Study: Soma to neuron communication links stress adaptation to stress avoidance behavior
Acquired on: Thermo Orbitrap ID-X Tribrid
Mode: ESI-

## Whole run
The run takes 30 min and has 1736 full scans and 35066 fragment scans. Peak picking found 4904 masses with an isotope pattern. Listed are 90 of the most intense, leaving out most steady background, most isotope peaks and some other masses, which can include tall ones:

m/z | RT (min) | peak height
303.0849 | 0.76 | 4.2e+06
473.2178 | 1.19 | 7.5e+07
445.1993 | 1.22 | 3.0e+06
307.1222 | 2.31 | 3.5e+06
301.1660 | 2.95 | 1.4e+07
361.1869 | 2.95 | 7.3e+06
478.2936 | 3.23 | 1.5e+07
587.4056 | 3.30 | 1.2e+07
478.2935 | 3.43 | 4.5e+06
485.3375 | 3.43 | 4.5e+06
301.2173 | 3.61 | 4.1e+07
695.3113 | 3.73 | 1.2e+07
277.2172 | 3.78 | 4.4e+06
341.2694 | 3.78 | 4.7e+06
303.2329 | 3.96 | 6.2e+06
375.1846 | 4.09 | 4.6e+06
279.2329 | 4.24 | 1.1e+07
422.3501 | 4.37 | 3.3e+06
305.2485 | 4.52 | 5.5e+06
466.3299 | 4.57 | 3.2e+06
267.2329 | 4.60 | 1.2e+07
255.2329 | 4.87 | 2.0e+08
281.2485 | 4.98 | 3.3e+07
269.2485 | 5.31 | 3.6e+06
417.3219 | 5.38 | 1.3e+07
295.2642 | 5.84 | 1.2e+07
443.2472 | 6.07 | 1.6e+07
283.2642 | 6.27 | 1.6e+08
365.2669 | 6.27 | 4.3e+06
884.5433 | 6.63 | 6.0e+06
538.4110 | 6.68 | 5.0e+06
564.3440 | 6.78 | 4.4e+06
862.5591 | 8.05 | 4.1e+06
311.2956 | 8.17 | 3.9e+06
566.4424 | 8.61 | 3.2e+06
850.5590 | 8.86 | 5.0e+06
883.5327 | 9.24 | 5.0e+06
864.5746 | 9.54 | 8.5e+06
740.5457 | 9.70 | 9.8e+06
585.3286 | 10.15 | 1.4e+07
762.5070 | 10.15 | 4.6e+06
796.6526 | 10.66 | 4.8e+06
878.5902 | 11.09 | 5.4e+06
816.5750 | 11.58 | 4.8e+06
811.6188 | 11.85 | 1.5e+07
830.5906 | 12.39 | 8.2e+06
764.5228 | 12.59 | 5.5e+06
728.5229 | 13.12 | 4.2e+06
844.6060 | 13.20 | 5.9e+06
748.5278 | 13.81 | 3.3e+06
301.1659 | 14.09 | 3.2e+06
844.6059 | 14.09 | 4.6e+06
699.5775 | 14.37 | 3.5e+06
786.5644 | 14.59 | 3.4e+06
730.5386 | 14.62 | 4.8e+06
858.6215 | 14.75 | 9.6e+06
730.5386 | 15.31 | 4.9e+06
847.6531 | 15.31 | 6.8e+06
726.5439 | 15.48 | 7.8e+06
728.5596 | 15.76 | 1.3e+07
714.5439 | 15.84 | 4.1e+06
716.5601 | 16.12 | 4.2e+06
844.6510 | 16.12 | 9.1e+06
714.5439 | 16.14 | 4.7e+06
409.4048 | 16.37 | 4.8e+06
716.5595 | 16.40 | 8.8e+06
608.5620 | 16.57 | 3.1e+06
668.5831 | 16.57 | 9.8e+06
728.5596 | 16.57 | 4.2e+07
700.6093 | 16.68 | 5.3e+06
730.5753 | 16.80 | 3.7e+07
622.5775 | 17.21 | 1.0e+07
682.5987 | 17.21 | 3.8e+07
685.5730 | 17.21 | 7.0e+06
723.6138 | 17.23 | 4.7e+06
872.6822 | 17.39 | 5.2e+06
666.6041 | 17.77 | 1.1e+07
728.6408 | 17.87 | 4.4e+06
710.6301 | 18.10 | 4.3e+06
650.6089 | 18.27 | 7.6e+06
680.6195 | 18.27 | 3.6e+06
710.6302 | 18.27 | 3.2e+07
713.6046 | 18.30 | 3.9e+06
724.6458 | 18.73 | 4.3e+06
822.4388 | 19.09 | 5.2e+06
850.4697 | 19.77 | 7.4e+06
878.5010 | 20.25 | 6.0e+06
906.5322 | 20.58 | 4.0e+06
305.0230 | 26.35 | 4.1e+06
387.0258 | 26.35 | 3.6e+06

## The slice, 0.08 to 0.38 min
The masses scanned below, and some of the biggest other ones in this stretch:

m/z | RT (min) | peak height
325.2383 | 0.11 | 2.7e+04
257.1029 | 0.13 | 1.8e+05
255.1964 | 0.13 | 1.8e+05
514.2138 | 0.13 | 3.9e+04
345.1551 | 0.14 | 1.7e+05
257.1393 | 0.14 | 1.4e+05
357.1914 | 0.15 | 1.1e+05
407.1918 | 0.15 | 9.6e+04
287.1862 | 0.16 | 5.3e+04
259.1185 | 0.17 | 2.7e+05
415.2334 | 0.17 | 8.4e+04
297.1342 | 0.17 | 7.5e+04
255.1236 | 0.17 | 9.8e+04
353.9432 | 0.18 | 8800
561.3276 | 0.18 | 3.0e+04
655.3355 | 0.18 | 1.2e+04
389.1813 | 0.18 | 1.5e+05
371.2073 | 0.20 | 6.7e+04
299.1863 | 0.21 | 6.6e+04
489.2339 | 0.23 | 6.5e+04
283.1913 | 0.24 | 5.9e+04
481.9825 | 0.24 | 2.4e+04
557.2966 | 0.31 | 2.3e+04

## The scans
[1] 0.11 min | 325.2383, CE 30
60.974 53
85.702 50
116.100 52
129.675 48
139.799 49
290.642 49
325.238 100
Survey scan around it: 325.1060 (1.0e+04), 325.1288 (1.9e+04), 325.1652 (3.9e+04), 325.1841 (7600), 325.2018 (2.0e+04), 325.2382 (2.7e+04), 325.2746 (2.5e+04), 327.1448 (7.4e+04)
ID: The ion is C19H33O4-. This ion alone may not settle the call. Much of the strong signal is not assigned to this ion. The spectrum may be mixed.

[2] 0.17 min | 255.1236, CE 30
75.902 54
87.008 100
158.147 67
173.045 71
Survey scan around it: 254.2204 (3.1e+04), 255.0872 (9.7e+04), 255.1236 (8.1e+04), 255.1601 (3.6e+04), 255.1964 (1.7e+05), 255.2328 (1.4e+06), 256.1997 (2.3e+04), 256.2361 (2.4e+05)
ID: The ion is C13H19O5-. (p = 0.94).
Fragment ions:
- 87.008 C3H3O3-
- 173.045 C7H9O5-

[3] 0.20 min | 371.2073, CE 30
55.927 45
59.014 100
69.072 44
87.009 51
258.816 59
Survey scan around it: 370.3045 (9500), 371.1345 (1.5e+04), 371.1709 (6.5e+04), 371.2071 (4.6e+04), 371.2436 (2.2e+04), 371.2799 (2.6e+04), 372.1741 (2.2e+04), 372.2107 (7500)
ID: The ion is C19H31O7-. (p = 0.92).
Fragment ions:
- 59.014 C2H3O2-
- 87.009 C3H3O3-

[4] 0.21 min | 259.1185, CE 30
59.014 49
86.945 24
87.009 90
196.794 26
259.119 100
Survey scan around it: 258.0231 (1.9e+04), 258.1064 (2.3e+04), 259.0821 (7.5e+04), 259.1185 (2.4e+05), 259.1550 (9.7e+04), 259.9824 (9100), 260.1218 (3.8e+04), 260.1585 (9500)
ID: The ion is C12H19O6-. (p = 0.91).
Fragment ions:
- 59.014 C2H3O2-
- 87.009 C3H3O3-
- 259.119 precursor
Possible structures for C12H20O6 [M-H]- (probability):
- 8-[(2S,4S)-2,4-dihydroxy-3-oxooxolan-2-yl]octanoic acid, O=C(O)CCCCCCCC1(O)OCC(O)C1=O: 18%
- 2-heptyl-1,3-dioxolane-4,5-dicarboxylic acid, CCCCCCCC1OC(C(=O)O)C(C(=O)O)O1: 4%
- 2-heptan-3-yl-1,3-dioxolane-4,5-dicarboxylic acid, CCCCC(CC)C1OC(C(=O)O)C(C(=O)O)O1: 4%
- not listed: 74%

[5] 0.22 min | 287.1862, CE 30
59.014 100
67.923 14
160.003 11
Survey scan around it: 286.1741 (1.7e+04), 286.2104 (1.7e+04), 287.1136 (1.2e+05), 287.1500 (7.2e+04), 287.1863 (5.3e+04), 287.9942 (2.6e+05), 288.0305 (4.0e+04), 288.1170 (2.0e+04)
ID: The ion is C15H27O5-. (p = 0.96).
Fragment ions:
- 59.014 C2H3O2-

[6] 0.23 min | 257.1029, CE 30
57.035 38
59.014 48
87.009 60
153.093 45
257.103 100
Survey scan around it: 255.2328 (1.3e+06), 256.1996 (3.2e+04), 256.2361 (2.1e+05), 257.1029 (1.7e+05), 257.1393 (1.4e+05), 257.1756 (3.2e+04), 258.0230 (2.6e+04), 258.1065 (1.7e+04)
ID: The ion is C12H17O6-. (p = 0.99).
Fragment ions:
- 57.035 C3H5O-
- 59.014 C2H3O2-
- 87.009 C3H3O3-
- 153.093 C9H13O2-
- 257.103 precursor

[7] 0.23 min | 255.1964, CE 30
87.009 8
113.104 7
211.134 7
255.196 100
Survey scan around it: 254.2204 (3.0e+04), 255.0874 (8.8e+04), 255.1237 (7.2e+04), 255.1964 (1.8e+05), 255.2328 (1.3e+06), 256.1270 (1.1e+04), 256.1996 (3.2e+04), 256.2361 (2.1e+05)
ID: The ion is C15H27O3-. (p = 0.91).
Fragment ions:
- 87.009 C3H3O3-
- 211.134 C12H19O3-
- 255.196 precursor

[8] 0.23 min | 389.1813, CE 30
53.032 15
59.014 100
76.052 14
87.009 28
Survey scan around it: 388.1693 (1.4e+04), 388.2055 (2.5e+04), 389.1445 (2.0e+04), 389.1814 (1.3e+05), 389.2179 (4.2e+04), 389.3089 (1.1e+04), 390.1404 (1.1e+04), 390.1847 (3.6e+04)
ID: The ion is C18H29O9-. (p = 0.92).
Fragment ions:
- 59.014 C2H3O2-
- 87.009 C3H3O3-

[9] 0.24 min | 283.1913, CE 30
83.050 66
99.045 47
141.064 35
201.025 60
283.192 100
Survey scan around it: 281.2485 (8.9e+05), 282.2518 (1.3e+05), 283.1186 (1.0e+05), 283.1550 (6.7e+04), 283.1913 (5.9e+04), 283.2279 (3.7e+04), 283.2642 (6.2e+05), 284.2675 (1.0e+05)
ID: The ion is C16H27O4-. (p = 0.93).
Fragment ions:
- 83.050 C5H7O-
- 99.045 C5H7O2-
- 283.192 precursor

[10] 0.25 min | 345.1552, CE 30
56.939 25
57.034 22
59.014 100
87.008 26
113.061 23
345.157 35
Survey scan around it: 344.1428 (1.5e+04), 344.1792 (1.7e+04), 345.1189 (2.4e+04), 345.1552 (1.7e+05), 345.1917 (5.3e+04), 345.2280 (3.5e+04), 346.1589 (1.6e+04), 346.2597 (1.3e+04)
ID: The ion is C16H25O8-. (p = 0.97).
Fragment ions:
- 57.034 C3H5O-
- 59.014 C2H3O2-
- 87.008 C3H3O3-
- 113.061 C6H9O2-
- 345.157 precursor

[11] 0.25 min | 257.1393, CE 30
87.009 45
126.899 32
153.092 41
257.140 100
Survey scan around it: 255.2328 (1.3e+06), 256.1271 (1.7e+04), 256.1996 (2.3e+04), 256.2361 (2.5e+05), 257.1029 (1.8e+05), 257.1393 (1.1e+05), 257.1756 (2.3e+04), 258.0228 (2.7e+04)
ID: The ion is C13H21O5-. (p = 0.92).
Fragment ions:
- 87.009 C3H3O3-
- 153.092 C9H13O2-
- 257.140 precursor

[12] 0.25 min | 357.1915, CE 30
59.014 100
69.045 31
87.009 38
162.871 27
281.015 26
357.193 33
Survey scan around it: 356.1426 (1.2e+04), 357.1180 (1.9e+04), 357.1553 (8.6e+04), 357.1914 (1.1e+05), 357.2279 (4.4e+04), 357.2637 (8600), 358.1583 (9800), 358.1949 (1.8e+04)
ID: The ion is C18H29O7-. (p = 0.94).
Fragment ions:
- 59.014 C2H3O2-
- 87.009 C3H3O3-
- 357.193 precursor

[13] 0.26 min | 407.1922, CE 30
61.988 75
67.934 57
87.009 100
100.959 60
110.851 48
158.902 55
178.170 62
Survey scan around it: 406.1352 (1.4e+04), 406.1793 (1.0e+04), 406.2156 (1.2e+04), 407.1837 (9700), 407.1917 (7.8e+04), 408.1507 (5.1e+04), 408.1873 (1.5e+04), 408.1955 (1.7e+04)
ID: Best ion formula, uncertain: C18H31O10-. This scan alone may not settle the call. Much of the strong signal is not assigned to this ion.

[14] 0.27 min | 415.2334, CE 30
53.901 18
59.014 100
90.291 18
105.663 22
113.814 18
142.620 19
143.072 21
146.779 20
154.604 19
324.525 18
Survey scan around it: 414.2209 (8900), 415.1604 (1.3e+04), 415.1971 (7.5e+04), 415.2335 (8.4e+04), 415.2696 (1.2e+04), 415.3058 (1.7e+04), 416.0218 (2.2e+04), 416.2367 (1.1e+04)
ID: Best ion formula, uncertain: C21H35O8-. Much of the strong signal is not assigned to this ion. The spectrum may be mixed.

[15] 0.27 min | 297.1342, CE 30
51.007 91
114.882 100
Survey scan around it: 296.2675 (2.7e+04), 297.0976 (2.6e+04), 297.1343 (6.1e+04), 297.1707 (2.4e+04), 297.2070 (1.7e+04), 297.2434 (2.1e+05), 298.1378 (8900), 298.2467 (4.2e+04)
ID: Best ion formula, uncertain: C15H21O6-. This scan alone may not settle the call. The spectrum may be mixed.

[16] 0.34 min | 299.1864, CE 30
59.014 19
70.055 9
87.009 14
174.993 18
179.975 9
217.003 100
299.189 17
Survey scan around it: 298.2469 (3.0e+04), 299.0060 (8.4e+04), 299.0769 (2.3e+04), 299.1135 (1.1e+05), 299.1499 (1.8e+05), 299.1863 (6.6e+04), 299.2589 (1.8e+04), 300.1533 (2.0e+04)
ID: Best ion formula, uncertain: C16H27O5-. This ion alone may not settle the call. Much of the strong signal is not assigned to this ion. The spectrum may be mixed.

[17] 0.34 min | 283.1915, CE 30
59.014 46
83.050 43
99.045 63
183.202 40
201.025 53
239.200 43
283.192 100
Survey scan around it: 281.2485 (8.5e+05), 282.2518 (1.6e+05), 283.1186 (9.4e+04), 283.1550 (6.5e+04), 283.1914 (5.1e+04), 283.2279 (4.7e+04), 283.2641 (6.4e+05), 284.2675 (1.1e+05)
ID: The ion is C16H27O4-. This scan alone may not settle the call. (p = 0.95) The spectrum may be mixed.
Fragment ions:
- 59.014 C2H3O2-
- 83.050 C5H7O-
- 99.045 C5H7O2-
- 283.192 precursor

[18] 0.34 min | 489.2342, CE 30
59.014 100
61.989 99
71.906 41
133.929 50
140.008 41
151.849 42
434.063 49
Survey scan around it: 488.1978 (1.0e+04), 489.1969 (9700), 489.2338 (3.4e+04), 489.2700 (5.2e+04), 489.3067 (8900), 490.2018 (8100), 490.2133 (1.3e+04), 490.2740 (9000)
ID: Best ion formula, uncertain: C23H37O11-. This ion alone may not settle the call. Much of the strong signal is not assigned to this ion. The spectrum may be mixed.

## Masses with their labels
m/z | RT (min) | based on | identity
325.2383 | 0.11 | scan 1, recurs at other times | probably C19H33O4- (the spectrum may be mixed) (perhaps background, or a peak's tail)
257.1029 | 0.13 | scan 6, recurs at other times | C12H17O6- (perhaps background, or a peak's tail)
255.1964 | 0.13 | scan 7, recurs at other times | C15H27O3- (perhaps background, or a peak's tail)
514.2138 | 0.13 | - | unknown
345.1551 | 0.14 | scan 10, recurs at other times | C16H25O8- (perhaps background, or a peak's tail)
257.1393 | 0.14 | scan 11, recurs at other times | C13H21O5- (perhaps background, or a peak's tail)
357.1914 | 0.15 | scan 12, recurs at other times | C18H29O7- (perhaps background, or a peak's tail)
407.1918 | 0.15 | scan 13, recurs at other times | tentatively C18H31O10- (the spectrum may be mixed) (perhaps background, or a peak's tail)
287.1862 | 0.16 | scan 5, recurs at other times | C15H27O5- (perhaps background, or a peak's tail)
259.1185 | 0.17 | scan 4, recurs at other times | C12H19O6- (perhaps background, or a peak's tail)
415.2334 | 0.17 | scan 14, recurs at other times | tentatively C21H35O8- (the spectrum may be mixed) (perhaps background, or a peak's tail)
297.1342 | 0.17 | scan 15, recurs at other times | tentatively C15H21O6- (the spectrum may be mixed) (perhaps background, or a peak's tail)
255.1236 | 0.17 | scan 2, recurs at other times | C13H19O5- (perhaps background, or a peak's tail)
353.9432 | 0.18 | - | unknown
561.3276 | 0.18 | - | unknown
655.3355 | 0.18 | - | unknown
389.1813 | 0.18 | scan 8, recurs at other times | C18H29O9- (perhaps background, or a peak's tail)
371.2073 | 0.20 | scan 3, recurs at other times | C19H31O7- (perhaps background, or a peak's tail)
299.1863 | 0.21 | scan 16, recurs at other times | tentatively C16H27O5- (the spectrum may be mixed) (perhaps background, or a peak's tail)
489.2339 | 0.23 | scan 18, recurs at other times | tentatively C23H37O11- (the spectrum may be mixed) (perhaps background, or a peak's tail)
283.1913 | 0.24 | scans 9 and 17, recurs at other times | C16H27O4- (perhaps background, or a peak's tail)
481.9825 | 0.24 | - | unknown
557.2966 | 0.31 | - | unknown